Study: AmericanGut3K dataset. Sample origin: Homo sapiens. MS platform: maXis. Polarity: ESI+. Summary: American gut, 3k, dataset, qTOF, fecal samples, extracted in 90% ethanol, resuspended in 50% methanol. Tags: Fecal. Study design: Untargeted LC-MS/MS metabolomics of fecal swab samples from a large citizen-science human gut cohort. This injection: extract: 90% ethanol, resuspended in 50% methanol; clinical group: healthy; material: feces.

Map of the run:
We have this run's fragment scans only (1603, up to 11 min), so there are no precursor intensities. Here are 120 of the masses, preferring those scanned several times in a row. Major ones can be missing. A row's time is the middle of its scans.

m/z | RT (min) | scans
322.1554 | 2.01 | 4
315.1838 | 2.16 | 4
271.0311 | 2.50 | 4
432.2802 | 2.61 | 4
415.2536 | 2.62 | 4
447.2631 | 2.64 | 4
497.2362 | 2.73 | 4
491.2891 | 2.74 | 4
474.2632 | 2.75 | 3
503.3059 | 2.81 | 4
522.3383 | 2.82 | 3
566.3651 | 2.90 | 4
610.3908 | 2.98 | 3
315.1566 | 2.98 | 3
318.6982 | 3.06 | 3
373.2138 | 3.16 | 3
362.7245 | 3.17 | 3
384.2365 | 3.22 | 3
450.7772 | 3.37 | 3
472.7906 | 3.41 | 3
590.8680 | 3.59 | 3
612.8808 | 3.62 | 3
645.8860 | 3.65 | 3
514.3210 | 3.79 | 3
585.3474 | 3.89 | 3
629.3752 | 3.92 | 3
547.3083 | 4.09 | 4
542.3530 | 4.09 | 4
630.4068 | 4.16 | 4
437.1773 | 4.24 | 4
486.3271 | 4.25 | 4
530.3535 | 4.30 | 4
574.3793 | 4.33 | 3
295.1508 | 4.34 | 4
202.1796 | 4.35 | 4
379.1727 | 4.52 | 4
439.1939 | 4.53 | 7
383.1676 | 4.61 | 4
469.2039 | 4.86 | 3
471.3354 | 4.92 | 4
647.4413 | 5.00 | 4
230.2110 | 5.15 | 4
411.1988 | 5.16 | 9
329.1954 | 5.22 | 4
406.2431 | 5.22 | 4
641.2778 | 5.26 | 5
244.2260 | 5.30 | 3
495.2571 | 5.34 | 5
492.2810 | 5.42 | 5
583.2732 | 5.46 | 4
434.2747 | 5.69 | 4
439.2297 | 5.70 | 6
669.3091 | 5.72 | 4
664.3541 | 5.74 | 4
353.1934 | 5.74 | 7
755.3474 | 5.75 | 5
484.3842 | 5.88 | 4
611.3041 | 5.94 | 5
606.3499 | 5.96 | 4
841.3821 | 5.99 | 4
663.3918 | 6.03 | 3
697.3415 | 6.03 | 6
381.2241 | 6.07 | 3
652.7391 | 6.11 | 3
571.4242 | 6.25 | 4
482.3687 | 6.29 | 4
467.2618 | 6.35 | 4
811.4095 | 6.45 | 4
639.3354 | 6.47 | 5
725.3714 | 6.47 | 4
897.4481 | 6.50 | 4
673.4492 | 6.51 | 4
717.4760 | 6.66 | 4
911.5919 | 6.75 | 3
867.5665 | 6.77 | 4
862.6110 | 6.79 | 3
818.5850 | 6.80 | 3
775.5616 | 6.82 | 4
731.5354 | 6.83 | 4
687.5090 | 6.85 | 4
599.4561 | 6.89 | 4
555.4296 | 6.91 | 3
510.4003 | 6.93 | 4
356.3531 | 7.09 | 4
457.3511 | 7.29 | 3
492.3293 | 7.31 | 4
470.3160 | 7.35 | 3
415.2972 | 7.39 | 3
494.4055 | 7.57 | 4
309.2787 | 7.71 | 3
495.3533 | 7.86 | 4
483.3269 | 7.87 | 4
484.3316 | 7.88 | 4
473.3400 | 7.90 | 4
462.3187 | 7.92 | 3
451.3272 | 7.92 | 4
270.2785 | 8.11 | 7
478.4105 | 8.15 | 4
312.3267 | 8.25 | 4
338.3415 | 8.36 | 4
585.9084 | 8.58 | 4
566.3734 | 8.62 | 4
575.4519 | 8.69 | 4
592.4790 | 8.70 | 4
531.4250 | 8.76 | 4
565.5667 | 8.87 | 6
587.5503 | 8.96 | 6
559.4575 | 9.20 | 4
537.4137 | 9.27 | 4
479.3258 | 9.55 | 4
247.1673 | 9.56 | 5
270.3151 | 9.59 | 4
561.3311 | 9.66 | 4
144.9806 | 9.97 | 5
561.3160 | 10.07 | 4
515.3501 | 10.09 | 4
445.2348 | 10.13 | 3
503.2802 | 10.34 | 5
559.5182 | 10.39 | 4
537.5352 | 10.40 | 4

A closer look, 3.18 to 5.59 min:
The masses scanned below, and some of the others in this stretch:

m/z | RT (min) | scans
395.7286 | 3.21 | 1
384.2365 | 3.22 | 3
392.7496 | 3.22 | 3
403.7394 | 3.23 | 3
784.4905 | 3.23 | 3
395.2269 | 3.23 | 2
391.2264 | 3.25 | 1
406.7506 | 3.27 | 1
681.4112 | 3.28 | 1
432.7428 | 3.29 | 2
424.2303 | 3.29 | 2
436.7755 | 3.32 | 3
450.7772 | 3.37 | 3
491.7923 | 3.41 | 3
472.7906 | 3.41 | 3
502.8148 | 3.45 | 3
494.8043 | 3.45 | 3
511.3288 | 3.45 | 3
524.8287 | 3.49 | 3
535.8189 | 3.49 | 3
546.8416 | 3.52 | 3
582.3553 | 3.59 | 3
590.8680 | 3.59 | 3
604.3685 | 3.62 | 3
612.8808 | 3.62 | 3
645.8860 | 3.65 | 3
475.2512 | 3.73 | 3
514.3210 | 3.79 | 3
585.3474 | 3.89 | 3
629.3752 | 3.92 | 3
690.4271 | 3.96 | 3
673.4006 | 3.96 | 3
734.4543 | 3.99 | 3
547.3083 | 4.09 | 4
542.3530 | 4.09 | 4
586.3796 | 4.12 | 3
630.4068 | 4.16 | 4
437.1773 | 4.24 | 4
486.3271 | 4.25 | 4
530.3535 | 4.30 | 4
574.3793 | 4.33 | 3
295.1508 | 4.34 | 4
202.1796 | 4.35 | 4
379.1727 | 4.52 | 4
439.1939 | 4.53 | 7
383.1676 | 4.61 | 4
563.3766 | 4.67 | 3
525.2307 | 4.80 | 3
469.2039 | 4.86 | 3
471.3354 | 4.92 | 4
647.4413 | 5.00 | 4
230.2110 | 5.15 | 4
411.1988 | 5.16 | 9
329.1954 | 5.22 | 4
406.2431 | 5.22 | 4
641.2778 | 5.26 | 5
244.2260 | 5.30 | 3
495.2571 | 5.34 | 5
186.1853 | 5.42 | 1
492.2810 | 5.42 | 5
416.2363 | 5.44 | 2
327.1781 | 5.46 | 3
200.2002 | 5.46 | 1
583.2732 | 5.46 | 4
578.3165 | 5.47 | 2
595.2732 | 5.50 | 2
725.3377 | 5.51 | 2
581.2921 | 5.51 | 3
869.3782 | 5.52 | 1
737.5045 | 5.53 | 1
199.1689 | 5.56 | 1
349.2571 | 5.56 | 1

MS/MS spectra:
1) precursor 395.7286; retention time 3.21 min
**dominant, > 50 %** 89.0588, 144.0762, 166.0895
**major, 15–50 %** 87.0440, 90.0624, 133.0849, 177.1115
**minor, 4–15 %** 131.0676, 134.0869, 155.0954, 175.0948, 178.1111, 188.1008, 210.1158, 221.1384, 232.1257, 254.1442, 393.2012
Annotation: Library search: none. No formula scored well. Low-mass fragments fit 89.0588 C4H9O2+, 87.0440 C4H7O2+. Commonly read as 89.0588 (polyethylene glycol unit), though other structures fit.

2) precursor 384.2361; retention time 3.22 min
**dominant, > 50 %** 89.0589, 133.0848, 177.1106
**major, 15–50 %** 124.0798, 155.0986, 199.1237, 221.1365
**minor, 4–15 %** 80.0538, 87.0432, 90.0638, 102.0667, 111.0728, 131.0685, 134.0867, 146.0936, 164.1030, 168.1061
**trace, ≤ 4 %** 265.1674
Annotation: Best ion formula, uncertain: C20H34NO6+. This scan alone may not settle the call.
Peak assignments: 87.0432: C4H7O2+ | 89.0589: C4H9O2+ | 133.0848: C6H13O3+ | 177.1106: C8H17O4+ | 221.1365: C10H21O5+ (loss of C10H13NO)

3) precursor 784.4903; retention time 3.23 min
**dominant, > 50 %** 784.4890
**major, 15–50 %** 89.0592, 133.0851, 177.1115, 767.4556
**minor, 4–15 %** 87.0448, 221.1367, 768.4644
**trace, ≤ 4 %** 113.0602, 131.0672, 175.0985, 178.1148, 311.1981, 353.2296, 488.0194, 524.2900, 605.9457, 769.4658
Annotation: [M+NH4]+ of C34H70O18, probably HO-PEG17-OH, OCCOCCOCCOCCOCCOCCOCCOCCOCCOCCOCCOCCOCCOCCOCCOCCOCCO. Likely class: Organooxygen compounds.
Peak assignments: 87.0448: C4H7O2+ | 89.0592: C4H9O2+ (*CCOCCO) | 113.0602: C6H9O2+ | 133.0851: C6H13O3+ (*CCOCCOCCO) | 175.0985: C11H13NO+• | 177.1115: C8H17O4+ (*CCOCCOCCOCCO) | 221.1367: C10H21O5+ (*CCOCCOCCOCCOCCO) | 311.1981: C21H27O2+ | 353.2296: C20H33O5+ | 784.4890: C34H74NO18+ precursor
Candidates for C34H70O18 [M+NH4]+, with the chance of each: HO-PEG17-OH, OCCOCCOCCOCCOCCOCCOCCOCCOCCOCCOCCOCCOCCOCCOCCOCCOCCO, p=0.78 | other, p=0.22

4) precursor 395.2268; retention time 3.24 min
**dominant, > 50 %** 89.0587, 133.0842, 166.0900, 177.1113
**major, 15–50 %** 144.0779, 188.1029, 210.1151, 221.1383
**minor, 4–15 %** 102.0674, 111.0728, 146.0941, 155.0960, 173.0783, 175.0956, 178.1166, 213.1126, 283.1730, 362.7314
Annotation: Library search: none. No formula scored well. Low-mass fragments fit 89.0587 C4H9O2+. Commonly read as 89.0587 (polyethylene glycol unit), though other structures fit.

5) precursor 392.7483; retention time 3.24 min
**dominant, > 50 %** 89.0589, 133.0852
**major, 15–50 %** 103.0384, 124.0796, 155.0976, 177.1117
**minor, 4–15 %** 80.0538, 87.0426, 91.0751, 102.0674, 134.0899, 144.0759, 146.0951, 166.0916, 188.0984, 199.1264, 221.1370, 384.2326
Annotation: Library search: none. No formula scored well. Low-mass fragments fit 144.0759 C5H10N3O2+, 103.0384 C4H7O3+, 91.0751 C4H11O2+, 89.0589 C4H9O2+. Commonly read as 89.0589 (polyethylene glycol unit), though other structures fit.

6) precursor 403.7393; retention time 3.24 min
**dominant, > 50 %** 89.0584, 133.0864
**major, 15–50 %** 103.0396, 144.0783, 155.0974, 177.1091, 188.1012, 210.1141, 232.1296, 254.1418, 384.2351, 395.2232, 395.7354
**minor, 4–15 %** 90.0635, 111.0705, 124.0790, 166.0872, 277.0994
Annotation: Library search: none. No formula scored well. Low-mass fragments fit 133.0864 C6H13O3+, 103.0396 C4H7O3+. Commonly read as 133.0864 (polyethylene glycol unit), though other structures fit.

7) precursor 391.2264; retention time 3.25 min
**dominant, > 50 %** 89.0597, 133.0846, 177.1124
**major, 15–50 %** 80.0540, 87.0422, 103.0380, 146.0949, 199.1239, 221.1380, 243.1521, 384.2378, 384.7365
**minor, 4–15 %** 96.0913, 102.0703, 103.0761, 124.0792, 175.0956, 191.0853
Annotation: Likely magnesium adduct ion: MgC14H36N2O7Na+.

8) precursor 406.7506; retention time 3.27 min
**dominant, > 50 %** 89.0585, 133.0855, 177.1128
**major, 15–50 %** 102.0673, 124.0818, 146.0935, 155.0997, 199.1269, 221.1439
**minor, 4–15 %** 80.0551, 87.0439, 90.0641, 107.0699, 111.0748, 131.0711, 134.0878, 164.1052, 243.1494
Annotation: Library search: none. No formula scored well. Low-mass fragments fit 107.0699 C4H11O3+, 89.0585 C4H9O2+, 87.0439 C4H7O2+. Commonly read as 89.0585 (polyethylene glycol unit), though other structures fit.

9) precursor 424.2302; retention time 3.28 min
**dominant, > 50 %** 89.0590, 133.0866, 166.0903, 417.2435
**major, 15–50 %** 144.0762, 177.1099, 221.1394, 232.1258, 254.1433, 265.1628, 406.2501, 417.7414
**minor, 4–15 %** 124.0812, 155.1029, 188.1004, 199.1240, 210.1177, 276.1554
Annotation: Likely magnesium adduct ion: MgC16H37N4O5Cl+.

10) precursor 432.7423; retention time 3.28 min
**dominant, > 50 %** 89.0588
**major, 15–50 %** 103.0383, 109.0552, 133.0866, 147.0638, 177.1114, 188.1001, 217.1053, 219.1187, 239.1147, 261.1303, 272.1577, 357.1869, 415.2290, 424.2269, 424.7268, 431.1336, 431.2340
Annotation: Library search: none. No formula scored well. Low-mass fragments fit 133.0866 C6H13O3+, 103.0383 C4H7O3+, 89.0588 C4H9O2+. Commonly read as 133.0866 (polyethylene glycol unit), 89.0588 (polyethylene glycol unit), though other structures fit.

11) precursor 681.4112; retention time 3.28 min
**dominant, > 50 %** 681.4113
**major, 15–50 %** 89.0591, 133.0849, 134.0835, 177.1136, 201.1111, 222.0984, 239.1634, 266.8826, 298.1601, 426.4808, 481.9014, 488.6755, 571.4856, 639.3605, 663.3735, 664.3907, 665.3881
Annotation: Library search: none. No formula scored well. Mass differences fit C3H6 to 639.3605. Low-mass fragments fit 89.0591 C4H9O2+. Commonly read as 89.0591 (polyethylene glycol unit), though other structures fit.

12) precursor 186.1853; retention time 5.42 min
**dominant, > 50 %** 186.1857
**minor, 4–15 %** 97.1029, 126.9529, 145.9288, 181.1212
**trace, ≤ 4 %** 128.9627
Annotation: Best ion formula, uncertain: C11H24NO+.

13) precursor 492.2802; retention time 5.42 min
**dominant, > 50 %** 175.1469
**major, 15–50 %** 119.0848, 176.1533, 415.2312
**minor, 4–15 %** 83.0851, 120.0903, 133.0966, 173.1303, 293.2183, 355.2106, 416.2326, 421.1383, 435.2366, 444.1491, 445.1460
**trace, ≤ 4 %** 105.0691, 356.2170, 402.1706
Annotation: Likely formula C23H38O10 ([M+NH4]+, ion C23H42NO10+). Likely class: Carboxylic acids and derivatives.
Peak assignments: 83.0851: C6H11+ | 119.0848: C9H11+ | 175.1469: C13H19+ | 355.2106: C19H31O6+ (loss of C4H11NO4) | 415.2312: C21H35O8+ (loss of C2H7NO2)
Candidates for C23H38O10 [M+NH4]+, with the chance of each: (4,6,7,9-tetraacetyloxy-5-propyldecan-2-yl) acetate, CCCC(C(CC(C)OC(C)=O)OC(C)=O)C(OC(C)=O)C(CC(C)OC(C)=O)OC(C)=O, p=0.09 | CCCC(CC(CC(CC(CC(C)OC(C)=O)OC(C)=O)OC(C)=O)OC(C)=O)OC(C)=O (in silico), p=0.05 | other, p=0.86

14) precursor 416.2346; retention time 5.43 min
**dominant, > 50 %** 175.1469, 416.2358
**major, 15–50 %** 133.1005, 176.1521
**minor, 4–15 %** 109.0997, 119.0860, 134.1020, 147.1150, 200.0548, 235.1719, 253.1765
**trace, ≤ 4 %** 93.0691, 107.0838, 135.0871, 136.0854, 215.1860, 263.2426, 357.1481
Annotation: Likely formula C23H33N3O2S ([M+H]+, ion C23H34N3O2S+).
Peak assignments: 119.0860: C9H11+ | 133.1005: C10H13+ | 175.1469: C13H19+ | 235.1719: C12H27O2S+ (loss of C11H7N3) | 416.2358: C23H34N3O2S+ precursor
Candidates for C23H33N3O2S [M+H]+, with the chance of each: Cc1cc(C(C)(C)C)cc(C)c1CN1CCN(c2ccc(S(N)(=O)=O)cc2)CC1, p=0.53 | other, p=0.47

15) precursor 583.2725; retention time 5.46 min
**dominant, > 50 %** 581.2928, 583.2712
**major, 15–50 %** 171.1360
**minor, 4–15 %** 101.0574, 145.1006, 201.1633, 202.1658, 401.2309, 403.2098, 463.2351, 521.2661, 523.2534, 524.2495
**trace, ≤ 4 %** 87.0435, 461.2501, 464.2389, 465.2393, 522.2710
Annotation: Best ion formula, uncertain: C27H44NaO12+. This scan alone may not settle the call.

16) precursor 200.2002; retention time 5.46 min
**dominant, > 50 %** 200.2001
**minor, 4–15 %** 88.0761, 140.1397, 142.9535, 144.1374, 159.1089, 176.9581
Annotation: Likely formula C12H25NO ([M+H]+, ion C12H26NO+).

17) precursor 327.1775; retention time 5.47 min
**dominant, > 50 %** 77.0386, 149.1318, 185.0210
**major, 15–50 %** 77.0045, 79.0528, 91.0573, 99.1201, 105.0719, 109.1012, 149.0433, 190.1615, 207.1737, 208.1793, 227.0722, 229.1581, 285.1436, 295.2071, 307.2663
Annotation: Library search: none. No formula scored well. Low-mass fragments fit 149.1318 C11H17+, 109.1012 C8H13+, 77.0386 C6H5+.

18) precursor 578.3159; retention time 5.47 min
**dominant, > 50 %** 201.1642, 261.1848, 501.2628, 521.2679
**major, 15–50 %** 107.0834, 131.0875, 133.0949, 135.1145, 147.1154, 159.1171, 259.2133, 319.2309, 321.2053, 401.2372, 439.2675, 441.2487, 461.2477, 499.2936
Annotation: Best ion formula, uncertain: C27H48NO12+. This scan alone may not settle the call.
Peak assignments: 159.1171: C12H15+ | 201.1642: C15H21+ | 261.1848: C17H25O2+ | 321.2053: C19H29O4+ | 401.2372: C17H37O10+ (loss of C10H11NO2) | 439.2675: C24H39O7+ (loss of C3H9NO5) | 441.2487: C23H37O8+ (loss of C4H11NO4)

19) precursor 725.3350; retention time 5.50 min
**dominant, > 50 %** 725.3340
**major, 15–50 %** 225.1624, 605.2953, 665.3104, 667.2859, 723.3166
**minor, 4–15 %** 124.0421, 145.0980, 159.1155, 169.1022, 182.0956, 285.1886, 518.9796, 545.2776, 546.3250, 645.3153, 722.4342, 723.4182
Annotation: Best ion formula, uncertain: C34H54NaO15+.

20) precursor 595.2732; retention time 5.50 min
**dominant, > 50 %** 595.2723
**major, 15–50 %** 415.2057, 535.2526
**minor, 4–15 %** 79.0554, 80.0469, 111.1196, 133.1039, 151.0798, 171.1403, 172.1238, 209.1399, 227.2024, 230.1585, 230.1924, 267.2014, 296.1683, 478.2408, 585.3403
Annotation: Best ion formula, uncertain: C28H44NaO12+. This scan alone may not settle the call.

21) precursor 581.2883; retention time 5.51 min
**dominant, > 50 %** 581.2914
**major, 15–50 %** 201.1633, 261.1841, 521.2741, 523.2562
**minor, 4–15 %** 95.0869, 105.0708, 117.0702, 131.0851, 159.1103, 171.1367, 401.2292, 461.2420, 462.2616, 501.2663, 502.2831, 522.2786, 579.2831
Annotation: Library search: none. No formula scored well. Low-mass fragments fit 131.0851 C10H11+, 117.0702 C9H9+.

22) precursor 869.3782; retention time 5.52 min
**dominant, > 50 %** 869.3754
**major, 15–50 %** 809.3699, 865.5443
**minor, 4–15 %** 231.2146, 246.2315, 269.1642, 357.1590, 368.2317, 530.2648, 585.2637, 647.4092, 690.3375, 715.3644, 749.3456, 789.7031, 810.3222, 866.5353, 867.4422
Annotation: Best ion formula, uncertain: C40H62NaO19+. This scan alone may not settle the call.

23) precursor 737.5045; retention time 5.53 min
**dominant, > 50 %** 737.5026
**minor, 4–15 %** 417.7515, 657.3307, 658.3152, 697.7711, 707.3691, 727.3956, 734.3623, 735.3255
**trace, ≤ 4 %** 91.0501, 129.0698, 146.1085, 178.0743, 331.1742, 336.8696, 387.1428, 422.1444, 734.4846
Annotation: Best ion formula, uncertain: C36H74NaO13+. This ion alone may not settle the call.

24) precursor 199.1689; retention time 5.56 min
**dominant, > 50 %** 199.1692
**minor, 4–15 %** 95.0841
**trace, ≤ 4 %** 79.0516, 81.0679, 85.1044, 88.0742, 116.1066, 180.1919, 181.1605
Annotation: Composition C12H23O2+; not identified further. This scan alone may not settle the call.

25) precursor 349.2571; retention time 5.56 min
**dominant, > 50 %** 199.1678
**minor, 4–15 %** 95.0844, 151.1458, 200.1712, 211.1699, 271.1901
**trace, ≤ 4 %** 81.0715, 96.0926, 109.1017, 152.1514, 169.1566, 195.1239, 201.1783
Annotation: [M+H]+ of C18H36O6, probably 2-[2-[2-(2-hydroxyethoxy)ethoxy]ethoxy]ethyl decanoate, CCCCCCCCCC(=O)OCCOCCOCCOCCO. Likely class: Fatty Acyls.
Peak assignments: 95.0844: C7H11+ | 199.1678: C12H23O2+ (*CCOC(=O)CCCCCCCCC) | 271.1901: C15H27O4+
Candidates for C18H36O6 [M+H]+, with the chance of each: 2-[2-[2-(2-hydroxyethoxy)ethoxy]ethoxy]ethyl decanoate, CCCCCCCCCC(=O)OCCOCCOCCOCCO, p=0.71 | other, p=0.29

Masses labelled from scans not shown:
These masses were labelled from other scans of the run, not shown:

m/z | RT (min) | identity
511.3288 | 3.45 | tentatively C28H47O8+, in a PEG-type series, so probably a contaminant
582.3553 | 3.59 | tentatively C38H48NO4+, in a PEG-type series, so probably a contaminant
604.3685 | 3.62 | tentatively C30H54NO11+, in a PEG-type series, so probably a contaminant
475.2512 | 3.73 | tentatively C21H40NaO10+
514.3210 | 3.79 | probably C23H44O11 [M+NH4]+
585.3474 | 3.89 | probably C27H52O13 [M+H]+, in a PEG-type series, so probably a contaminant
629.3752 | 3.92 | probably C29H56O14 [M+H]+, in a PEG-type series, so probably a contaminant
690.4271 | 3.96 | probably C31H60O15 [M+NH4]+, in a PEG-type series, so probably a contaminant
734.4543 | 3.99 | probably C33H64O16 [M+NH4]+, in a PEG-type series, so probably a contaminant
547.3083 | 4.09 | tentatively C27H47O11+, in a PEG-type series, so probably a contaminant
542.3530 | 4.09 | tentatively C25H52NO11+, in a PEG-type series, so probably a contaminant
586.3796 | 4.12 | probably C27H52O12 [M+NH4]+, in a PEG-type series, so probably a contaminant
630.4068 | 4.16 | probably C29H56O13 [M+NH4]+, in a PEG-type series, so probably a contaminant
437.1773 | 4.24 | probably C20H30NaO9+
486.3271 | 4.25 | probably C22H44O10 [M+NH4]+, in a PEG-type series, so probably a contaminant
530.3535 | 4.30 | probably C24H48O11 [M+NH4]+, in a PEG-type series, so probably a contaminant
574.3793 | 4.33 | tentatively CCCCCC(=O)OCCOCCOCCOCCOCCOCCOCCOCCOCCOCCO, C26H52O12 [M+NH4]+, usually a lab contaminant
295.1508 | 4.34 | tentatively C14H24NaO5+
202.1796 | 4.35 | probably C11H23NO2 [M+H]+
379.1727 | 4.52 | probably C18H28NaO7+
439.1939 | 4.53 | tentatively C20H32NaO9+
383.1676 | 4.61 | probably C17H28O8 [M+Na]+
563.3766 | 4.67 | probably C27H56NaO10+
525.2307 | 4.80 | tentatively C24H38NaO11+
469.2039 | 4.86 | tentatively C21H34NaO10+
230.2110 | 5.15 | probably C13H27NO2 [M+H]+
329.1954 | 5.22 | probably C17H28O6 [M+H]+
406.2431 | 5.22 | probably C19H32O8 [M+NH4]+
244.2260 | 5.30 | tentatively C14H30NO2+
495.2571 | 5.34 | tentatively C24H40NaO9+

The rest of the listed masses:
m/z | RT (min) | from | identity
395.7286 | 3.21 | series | likely a PEG-type polymer or detergent, one of a series 44.026 Da apart in neutral mass
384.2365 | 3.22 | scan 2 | tentatively C20H34NO6+
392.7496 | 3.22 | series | likely a PEG-type polymer or detergent, one of a series 44.026 Da apart in neutral mass
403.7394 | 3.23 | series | likely a PEG-type polymer or detergent, one of a series 44.026 Da apart in neutral mass
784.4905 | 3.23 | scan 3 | likely HO-PEG17-OH, C34H70O18 [M+NH4]+, usually a lab contaminant
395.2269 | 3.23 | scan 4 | unknown
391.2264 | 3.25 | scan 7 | probably a magnesium adduct ion, in a PEG-type series, so probably a contaminant
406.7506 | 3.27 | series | likely a PEG-type polymer or detergent, one of a series 44.026 Da apart in neutral mass
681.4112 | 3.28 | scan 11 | unknown
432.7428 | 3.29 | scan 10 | unknown
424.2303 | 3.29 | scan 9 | probably a magnesium adduct ion
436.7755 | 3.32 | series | likely a PEG-type polymer or detergent, one of a series 44.026 Da apart in neutral mass
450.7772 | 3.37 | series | likely a PEG-type polymer or detergent, one of a series 44.026 Da apart in neutral mass
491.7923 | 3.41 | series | likely a PEG-type polymer or detergent, one of a series 44.026 Da apart in neutral mass
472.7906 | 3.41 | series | likely a PEG-type polymer or detergent, one of a series 44.026 Da apart in neutral mass
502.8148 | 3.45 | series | likely a PEG-type polymer or detergent, one of a series 44.026 Da apart in neutral mass
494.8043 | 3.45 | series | likely a PEG-type polymer or detergent, one of a series 44.026 Da apart in neutral mass
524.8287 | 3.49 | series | likely a PEG-type polymer or detergent, one of a series 44.026 Da apart in neutral mass
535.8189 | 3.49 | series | likely a PEG-type polymer or detergent, one of a series 44.026 Da apart in neutral mass
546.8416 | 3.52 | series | likely a PEG-type polymer or detergent, one of a series 44.026 Da apart in neutral mass
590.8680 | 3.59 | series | likely a PEG-type polymer or detergent, one of a series 44.026 Da apart in neutral mass
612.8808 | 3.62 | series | likely a PEG-type polymer or detergent, one of a series 44.026 Da apart in neutral mass
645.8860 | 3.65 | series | likely a PEG-type polymer or detergent, one of a series 44.026 Da apart in neutral mass
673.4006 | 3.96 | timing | probably [M+H]+ of the molecule that gives 690.4271 (C31H60O15), in a PEG-type series, so probably a contaminant
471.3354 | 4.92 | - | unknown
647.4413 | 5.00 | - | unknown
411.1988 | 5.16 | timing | probably [M+Na]+ of the molecule that gives 406.2431 (C19H32O8)
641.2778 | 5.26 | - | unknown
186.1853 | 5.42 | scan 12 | tentatively C11H24NO+
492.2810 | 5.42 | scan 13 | probably C23H38O10 [M+NH4]+
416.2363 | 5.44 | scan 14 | probably C23H33N3O2S [M+H]+
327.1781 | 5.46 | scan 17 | unknown
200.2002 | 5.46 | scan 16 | probably C12H25NO [M+H]+
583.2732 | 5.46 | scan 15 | tentatively C27H44NaO12+
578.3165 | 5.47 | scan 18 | tentatively C27H48NO12+
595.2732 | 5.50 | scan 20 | tentatively C28H44NaO12+
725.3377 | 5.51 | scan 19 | tentatively C34H54NaO15+
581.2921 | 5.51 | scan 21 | unknown
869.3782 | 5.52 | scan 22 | tentatively C40H62NaO19+
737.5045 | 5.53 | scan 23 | tentatively C36H74NaO13+
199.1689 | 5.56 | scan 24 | probably C12H23O2+
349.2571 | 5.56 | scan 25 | likely 2-[2-[2-(2-hydroxyethoxy)ethoxy]ethoxy]ethyl decanoate, C18H36O6 [M+H]+, usually a lab contaminant

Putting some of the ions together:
- At 3.96 min, 2 masses probably come from one molecule, C31H60O15, in a PEG-type series, so probably a contaminant: 690.4271 [M+NH4]+ and 673.4006 [M+H]+.
- At 5.22 min, 2 masses probably come from one molecule, C19H32O8: 406.2431 [M+NH4]+ and 411.1988 [M+Na]+.